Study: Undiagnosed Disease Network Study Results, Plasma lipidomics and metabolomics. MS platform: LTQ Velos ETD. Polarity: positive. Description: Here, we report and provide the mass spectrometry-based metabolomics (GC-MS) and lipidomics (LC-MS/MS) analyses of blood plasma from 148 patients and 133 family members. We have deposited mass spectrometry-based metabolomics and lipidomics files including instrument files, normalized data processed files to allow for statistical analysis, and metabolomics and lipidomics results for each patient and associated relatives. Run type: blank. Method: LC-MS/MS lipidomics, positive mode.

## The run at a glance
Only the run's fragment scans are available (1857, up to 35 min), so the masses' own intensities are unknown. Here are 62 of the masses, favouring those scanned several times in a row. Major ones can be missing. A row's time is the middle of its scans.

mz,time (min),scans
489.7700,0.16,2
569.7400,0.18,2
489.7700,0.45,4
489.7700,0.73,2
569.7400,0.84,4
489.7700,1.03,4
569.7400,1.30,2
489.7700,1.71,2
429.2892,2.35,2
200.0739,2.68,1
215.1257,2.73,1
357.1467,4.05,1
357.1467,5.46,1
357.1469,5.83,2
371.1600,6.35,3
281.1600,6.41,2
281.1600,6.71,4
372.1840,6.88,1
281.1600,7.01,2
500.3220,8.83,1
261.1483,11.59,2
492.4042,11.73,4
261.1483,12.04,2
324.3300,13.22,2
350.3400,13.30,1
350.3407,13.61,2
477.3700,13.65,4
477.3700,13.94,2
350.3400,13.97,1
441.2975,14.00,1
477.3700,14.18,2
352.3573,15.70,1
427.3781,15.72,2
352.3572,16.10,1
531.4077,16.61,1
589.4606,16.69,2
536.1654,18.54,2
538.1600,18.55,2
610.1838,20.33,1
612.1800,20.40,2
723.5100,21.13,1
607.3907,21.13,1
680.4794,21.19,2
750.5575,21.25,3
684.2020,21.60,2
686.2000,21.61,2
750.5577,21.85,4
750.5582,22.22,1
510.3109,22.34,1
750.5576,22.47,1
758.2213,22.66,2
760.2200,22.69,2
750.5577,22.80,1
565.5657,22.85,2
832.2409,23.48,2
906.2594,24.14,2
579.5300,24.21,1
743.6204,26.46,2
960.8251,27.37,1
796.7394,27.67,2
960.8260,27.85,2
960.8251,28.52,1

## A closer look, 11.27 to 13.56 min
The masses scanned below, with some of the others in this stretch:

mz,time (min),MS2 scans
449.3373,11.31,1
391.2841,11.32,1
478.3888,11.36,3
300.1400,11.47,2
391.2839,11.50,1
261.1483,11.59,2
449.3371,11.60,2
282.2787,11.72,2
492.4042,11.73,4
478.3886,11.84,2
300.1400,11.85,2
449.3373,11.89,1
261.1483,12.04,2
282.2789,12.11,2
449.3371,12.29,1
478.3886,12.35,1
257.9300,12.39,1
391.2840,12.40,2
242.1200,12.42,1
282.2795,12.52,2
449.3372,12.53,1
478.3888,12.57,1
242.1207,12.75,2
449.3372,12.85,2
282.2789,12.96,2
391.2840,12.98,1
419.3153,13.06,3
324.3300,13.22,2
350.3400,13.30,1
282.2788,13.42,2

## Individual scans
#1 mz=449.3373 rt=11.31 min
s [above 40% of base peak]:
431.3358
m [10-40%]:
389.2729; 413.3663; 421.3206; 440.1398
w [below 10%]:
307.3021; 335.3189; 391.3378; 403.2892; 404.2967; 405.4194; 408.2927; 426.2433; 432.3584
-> Ion formula probably C26H45N2O4+. This scan alone may not settle the call. Some main peaks are unassigned, so the spectrum may be mixed.

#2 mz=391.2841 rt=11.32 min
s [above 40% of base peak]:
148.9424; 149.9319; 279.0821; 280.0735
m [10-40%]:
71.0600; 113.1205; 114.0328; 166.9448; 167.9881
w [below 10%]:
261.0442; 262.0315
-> The ion is C24H39O4+. This scan alone may not settle the call. Some main peaks are unassigned, so the spectrum may be mixed.

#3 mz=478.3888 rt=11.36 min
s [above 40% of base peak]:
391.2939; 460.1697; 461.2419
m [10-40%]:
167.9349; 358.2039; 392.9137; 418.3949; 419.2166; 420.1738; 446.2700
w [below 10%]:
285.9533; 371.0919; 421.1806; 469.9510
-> Ion formula probably C29H52NO4+. This scan alone may not settle the call. Some main peaks are unassigned, so the spectrum may be mixed.

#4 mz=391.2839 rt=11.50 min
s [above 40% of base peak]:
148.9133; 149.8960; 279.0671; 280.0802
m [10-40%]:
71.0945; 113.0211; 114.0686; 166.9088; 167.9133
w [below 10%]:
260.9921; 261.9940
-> Ion formula probably C24H39O4+. This scan alone may not settle the call. Some main peaks are unassigned, so the spectrum may be mixed.

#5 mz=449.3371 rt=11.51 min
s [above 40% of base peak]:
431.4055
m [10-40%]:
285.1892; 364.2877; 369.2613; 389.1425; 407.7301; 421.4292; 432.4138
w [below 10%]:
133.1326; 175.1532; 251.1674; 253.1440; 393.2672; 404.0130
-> Ion formula probably C26H45N2O4+. This scan alone may not settle the call. Some main peaks are unassigned, so the spectrum may be mixed.

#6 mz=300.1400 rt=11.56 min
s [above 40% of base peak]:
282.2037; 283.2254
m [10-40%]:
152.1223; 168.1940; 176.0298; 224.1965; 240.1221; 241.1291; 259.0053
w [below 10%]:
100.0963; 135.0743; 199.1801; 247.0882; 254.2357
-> Ion formula probably C10H18N7O4+. This scan alone may not settle the call. Some main peaks are unassigned, so the spectrum may be mixed.

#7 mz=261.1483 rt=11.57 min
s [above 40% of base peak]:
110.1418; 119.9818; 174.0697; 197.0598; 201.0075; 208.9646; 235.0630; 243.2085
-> Ion formula probably C16H21O3+. Another ion of the same compound would help confirm this.

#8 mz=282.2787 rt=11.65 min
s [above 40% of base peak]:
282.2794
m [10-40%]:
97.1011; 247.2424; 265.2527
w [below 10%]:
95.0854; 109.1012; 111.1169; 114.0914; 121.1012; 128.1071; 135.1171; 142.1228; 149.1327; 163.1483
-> A weak lead: FA 18:1 amide, C18H35NO, [M+H]+.
Assigned peaks: 95.0854: C7H11+; 97.1011: C7H13+; 109.1012: C8H13+; 111.1169: C8H15+; 114.0914: C6H12NO+; 121.1012: C9H13+; 128.1071: C7H14NO+; 135.1171: C10H15+; 142.1228: C8H16NO+; 149.1327: C11H17+; 247.2424: C18H31+ loss of H2O + NH3; 265.2527: C18H33O+ loss of NH3; 282.2794: precursor

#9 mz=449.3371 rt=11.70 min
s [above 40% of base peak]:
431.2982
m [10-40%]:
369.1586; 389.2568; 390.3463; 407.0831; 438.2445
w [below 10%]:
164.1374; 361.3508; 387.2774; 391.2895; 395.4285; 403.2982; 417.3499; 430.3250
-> The ion is C26H45N2O4+. This scan alone may not settle the call. Some main peaks are unassigned, so the spectrum may be mixed.

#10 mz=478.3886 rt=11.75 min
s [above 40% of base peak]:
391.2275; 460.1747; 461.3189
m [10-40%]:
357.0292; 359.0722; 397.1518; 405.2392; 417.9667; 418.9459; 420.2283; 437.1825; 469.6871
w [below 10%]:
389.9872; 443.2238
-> Ion formula probably C29H52NO4+. This scan alone may not settle the call. Some main peaks are unassigned, so the spectrum may be mixed.

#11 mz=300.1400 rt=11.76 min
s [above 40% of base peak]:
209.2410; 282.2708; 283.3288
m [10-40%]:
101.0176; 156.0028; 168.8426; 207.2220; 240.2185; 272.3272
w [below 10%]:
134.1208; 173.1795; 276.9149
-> Ion formula probably C10H18N7O4+. This scan alone may not settle the call. Some main peaks are unassigned, so the spectrum may be mixed.

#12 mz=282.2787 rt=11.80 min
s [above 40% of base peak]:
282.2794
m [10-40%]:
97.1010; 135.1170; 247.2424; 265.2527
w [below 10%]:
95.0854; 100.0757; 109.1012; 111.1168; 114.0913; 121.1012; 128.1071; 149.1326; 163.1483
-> A weak lead: FA 18:1 amide, C18H35NO, [M+H]+.
Assigned peaks: 95.0854: C7H11+; 97.1010: C7H13+; 100.0757: C5H10NO+; 109.1012: C8H13+; 111.1168: C8H15+; 114.0913: C6H12NO+; 121.1012: C9H13+; 128.1071: C7H14NO+; 135.1170: C10H15+; 149.1326: C11H17+; 247.2424: C18H31+ loss of H2O + NH3; 265.2527: C18H33O+ loss of NH3; 282.2794: precursor

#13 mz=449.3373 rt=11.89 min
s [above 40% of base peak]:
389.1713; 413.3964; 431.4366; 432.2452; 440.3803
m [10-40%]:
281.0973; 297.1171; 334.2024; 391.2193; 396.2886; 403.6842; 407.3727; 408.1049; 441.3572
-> Ion formula probably C26H45N2O4+. This scan alone may not settle the call. Some main peaks are unassigned, so the spectrum may be mixed.

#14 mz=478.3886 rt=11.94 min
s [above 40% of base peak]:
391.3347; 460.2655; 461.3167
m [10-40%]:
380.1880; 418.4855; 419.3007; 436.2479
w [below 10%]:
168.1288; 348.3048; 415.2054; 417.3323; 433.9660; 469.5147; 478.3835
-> Ion formula probably C29H52NO4+. This scan alone may not settle the call. Some main peaks are unassigned, so the spectrum may be mixed.

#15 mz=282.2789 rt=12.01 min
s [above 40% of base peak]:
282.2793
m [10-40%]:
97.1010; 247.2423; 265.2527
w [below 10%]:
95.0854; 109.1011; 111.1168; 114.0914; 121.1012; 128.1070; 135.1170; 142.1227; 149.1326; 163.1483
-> A weak lead: FA 18:1 amide, C18H35NO, [M+H]+.
Assigned peaks: 95.0854: C7H11+; 97.1010: C7H13+; 109.1011: C8H13+; 111.1168: C8H15+; 114.0914: C6H12NO+; 121.1012: C9H13+; 128.1070: C7H14NO+; 135.1170: C10H15+; 142.1227: C8H16NO+; 149.1326: C11H17+; 247.2423: C18H31+ loss of H2O + NH3; 265.2527: C18H33O+ loss of NH3; 282.2793: precursor

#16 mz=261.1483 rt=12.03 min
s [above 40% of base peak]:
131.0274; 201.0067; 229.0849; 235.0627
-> The ion is C16H21O3+. This scan alone may not settle the call.

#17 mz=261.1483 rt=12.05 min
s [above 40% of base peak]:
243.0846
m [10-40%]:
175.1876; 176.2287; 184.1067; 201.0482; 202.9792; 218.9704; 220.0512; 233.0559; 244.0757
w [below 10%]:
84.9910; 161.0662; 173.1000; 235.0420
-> The ion is C16H21O3+. This scan alone may not settle the call. Some main peaks are unassigned, so the spectrum may be mixed.

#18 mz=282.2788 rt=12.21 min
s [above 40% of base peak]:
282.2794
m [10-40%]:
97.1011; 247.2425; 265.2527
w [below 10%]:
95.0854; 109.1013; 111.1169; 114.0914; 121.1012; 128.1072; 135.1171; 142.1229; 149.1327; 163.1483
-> A weak lead: FA 18:1 amide, C18H35NO, [M+H]+.
Assigned peaks: 95.0854: C7H11+; 97.1011: C7H13+; 109.1013: C8H13+; 111.1169: C8H15+; 114.0914: C6H12NO+; 121.1012: C9H13+; 128.1072: C7H14NO+; 135.1171: C10H15+; 142.1229: C8H16NO+; 149.1327: C11H17+; 247.2425: C18H31+ loss of H2O + NH3; 265.2527: C18H33O+ loss of NH3; 282.2794: precursor

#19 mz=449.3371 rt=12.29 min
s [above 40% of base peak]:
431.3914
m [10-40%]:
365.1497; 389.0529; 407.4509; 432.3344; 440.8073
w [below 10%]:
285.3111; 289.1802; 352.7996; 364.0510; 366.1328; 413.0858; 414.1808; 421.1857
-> Ion formula probably C26H45N2O4+. This scan alone may not settle the call. Some main peaks are unassigned, so the spectrum may be mixed.

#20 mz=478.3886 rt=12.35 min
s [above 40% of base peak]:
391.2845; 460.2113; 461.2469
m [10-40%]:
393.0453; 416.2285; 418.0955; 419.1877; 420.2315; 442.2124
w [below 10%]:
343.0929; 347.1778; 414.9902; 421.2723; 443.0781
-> Ion formula probably C29H52NO4+. Some main peaks are unassigned, so the spectrum may be mixed.

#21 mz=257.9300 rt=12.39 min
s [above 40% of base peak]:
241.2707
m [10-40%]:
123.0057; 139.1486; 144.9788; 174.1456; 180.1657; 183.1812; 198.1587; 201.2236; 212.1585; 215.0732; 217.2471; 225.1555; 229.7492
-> No confident formula. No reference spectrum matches.

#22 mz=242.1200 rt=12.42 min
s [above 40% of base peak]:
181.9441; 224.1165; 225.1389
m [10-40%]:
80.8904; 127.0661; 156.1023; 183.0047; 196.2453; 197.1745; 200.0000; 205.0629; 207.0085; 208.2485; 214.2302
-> Ion formula probably C12H20NO2S+. This scan alone may not settle the call. Some main peaks are unassigned, so the spectrum may be mixed.

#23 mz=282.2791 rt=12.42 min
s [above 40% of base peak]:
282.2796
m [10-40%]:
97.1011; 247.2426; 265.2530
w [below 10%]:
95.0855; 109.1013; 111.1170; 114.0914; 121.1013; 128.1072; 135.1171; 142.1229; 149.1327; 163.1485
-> A weak lead: FA 18:1 amide, C18H35NO, [M+H]+.
Assigned peaks: 95.0855: C7H11+; 97.1011: C7H13+; 109.1013: C8H13+; 111.1170: C8H15+; 114.0914: C6H12NO+; 121.1013: C9H13+; 128.1072: C7H14NO+; 135.1171: C10H15+; 142.1229: C8H16NO+; 149.1327: C11H17+; 247.2426: C18H31+ loss of H2O + NH3; 265.2530: C18H33O+ loss of NH3; 282.2796: precursor

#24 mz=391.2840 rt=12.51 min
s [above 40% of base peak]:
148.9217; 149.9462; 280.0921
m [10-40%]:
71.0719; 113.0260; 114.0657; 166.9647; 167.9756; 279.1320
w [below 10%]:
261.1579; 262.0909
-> Ion formula probably C24H39O4+. This scan alone may not settle the call. Some main peaks are unassigned, so the spectrum may be mixed.

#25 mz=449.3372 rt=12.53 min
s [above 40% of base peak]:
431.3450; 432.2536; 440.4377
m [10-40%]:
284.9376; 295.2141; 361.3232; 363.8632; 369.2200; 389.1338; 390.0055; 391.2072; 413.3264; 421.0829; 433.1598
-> Ion formula probably C26H45N2O4+. This scan alone may not settle the call. Some main peaks are unassigned, so the spectrum may be mixed.

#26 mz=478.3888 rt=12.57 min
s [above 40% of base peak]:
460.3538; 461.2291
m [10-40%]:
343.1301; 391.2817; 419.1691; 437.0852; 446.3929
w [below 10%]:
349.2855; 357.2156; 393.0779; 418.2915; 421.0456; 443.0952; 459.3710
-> Ion formula probably C29H52NO4+.

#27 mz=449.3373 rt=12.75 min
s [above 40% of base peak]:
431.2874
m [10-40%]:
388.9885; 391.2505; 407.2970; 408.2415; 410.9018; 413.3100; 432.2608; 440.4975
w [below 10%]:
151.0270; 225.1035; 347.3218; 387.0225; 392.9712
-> Ion formula probably C26H45N2O4+. This scan alone may not settle the call. Some main peaks are unassigned, so the spectrum may be mixed.

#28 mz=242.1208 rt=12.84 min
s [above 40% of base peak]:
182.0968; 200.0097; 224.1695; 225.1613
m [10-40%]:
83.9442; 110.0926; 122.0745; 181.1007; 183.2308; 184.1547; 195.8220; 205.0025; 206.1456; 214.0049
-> Ion formula probably C12H20NO2S+. This scan alone may not settle the call. Some main peaks are unassigned, so the spectrum may be mixed.

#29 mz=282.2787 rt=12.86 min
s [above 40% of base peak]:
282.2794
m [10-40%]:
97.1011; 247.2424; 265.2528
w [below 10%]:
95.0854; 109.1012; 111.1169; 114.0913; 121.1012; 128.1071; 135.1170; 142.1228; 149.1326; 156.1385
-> A weak lead: FA 18:1 amide, C18H35NO, [M+H]+.
Assigned peaks: 95.0854: C7H11+; 97.1011: C7H13+; 109.1012: C8H13+; 111.1169: C8H15+; 114.0913: C6H12NO+; 121.1012: C9H13+; 128.1071: C7H14NO+; 135.1170: C10H15+; 142.1228: C8H16NO+; 149.1326: C11H17+; 156.1385: C9H18NO+; 247.2424: C18H31+ loss of H2O + NH3; 265.2528: C18H33O+ loss of NH3; 282.2794: precursor

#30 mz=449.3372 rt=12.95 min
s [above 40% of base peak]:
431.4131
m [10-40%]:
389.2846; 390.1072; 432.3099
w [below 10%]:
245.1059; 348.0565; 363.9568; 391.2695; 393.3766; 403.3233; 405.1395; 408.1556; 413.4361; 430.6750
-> Ion formula probably C26H45N2O4+. This scan alone may not settle the call. Some main peaks are unassigned, so the spectrum may be mixed.

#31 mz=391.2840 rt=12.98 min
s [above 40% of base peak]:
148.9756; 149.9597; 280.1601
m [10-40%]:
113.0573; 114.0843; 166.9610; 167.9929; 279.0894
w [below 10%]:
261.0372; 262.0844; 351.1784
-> The ion is C24H39O4+. This scan alone may not settle the call. Some main peaks are unassigned, so the spectrum may be mixed.

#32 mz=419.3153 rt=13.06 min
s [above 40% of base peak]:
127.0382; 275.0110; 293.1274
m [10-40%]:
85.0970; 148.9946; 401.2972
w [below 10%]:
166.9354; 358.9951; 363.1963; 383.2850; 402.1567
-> Ion formula probably C26H43O4+. Some main peaks are unassigned, so the spectrum may be mixed.

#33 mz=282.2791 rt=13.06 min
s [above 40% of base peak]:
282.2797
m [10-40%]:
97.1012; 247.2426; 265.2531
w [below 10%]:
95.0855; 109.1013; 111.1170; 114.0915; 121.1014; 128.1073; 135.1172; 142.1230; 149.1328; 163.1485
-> A weak lead: FA 18:1 amide, C18H35NO, [M+H]+.
Assigned peaks: 95.0855: C7H11+; 97.1012: C7H13+; 109.1013: C8H13+; 111.1170: C8H15+; 114.0915: C6H12NO+; 121.1014: C9H13+; 128.1073: C7H14NO+; 135.1172: C10H15+; 142.1230: C8H16NO+; 149.1328: C11H17+; 247.2426: C18H31+ loss of H2O + NH3; 265.2531: C18H33O+ loss of NH3; 282.2797: precursor

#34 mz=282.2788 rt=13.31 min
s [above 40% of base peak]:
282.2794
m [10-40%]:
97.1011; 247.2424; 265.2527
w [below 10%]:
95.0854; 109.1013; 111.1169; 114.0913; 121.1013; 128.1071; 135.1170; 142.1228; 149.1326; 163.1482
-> A weak lead: FA 18:1 amide, C18H35NO, [M+H]+.
Assigned peaks: 95.0854: C7H11+; 97.1011: C7H13+; 109.1013: C8H13+; 111.1169: C8H15+; 114.0913: C6H12NO+; 121.1013: C9H13+; 128.1071: C7H14NO+; 135.1170: C10H15+; 142.1228: C8H16NO+; 149.1326: C11H17+; 247.2424: C18H31+ loss of H2O + NH3; 265.2527: C18H33O+ loss of NH3; 282.2794: precursor

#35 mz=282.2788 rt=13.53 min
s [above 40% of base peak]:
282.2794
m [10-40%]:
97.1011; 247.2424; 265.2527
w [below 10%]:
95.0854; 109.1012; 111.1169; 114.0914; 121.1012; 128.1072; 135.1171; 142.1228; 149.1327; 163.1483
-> A weak lead: FA 18:1 amide, C18H35NO, [M+H]+.
Assigned peaks: 95.0854: C7H11+; 97.1011: C7H13+; 109.1012: C8H13+; 111.1169: C8H15+; 114.0914: C6H12NO+; 121.1012: C9H13+; 128.1072: C7H14NO+; 135.1171: C10H15+; 142.1228: C8H16NO+; 149.1327: C11H17+; 247.2424: C18H31+ loss of H2O + NH3; 265.2527: C18H33O+ loss of NH3; 282.2794: precursor

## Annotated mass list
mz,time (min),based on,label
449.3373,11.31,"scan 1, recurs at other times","tentatively C26H45N2O4+ (the spectrum may be mixed) (perhaps background, or a peak's tail)"
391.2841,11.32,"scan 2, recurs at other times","probably C24H39O4+ (the spectrum may be mixed) (perhaps background, or a peak's tail)"
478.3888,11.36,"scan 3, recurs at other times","tentatively C29H52NO4+ (the spectrum may be mixed) (perhaps background, or a peak's tail)"
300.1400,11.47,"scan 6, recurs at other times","tentatively C10H18N7O4+ (the spectrum may be mixed) (perhaps background, or a peak's tail)"
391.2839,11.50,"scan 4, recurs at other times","tentatively C24H39O4+ (the spectrum may be mixed) (perhaps background, or a peak's tail)"
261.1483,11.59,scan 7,tentatively C16H21O3+
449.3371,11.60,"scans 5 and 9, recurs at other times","tentatively C26H45N2O4+ (the spectrum may be mixed) (perhaps background, or a peak's tail)"
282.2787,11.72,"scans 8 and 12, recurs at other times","tentatively FA 18:1 amide, C18H35NO [M+H]+, usually a lab contaminant (perhaps background, or a peak's tail)"
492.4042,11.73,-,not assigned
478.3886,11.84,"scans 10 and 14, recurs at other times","tentatively C29H52NO4+ (the spectrum may be mixed) (perhaps background, or a peak's tail)"
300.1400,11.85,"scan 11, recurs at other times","tentatively C10H18N7O4+ (the spectrum may be mixed) (perhaps background, or a peak's tail)"
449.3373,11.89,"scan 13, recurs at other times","tentatively C26H45N2O4+ (the spectrum may be mixed) (perhaps background, or a peak's tail)"
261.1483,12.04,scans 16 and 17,probably C16H21O3+
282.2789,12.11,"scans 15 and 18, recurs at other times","tentatively FA 18:1 amide, C18H35NO [M+H]+, usually a lab contaminant (perhaps background, or a peak's tail)"
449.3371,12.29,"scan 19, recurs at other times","tentatively C26H45N2O4+ (the spectrum may be mixed) (perhaps background, or a peak's tail)"
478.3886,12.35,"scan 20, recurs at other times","tentatively C29H52NO4+ (the spectrum may be mixed) (perhaps background, or a peak's tail)"
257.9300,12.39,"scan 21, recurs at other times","not assigned (perhaps background, or a peak's tail)"
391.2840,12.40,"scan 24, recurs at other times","tentatively C24H39O4+ (the spectrum may be mixed) (perhaps background, or a peak's tail)"
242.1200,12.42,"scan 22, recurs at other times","tentatively C12H20NO2S+ (the spectrum may be mixed) (perhaps background, or a peak's tail)"
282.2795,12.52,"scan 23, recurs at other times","tentatively FA 18:1 amide, C18H35NO [M+H]+, usually a lab contaminant (perhaps background, or a peak's tail)"
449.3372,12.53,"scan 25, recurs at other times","tentatively C26H45N2O4+ (the spectrum may be mixed) (perhaps background, or a peak's tail)"
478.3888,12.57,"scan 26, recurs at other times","tentatively C29H52NO4+ (perhaps background, or a peak's tail)"
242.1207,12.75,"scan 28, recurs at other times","tentatively C12H20NO2S+ (the spectrum may be mixed) (perhaps background, or a peak's tail)"
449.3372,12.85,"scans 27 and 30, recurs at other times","tentatively C26H45N2O4+ (the spectrum may be mixed) (perhaps background, or a peak's tail)"
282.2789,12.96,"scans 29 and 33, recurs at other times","tentatively FA 18:1 amide, C18H35NO [M+H]+, usually a lab contaminant (perhaps background, or a peak's tail)"
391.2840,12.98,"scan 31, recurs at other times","probably C24H39O4+ (the spectrum may be mixed) (perhaps background, or a peak's tail)"
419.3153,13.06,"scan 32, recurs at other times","tentatively C26H43O4+ (the spectrum may be mixed) (perhaps background, or a peak's tail)"
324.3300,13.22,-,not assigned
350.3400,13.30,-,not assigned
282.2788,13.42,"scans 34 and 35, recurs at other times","tentatively FA 18:1 amide, C18H35NO [M+H]+, usually a lab contaminant (perhaps background, or a peak's tail)"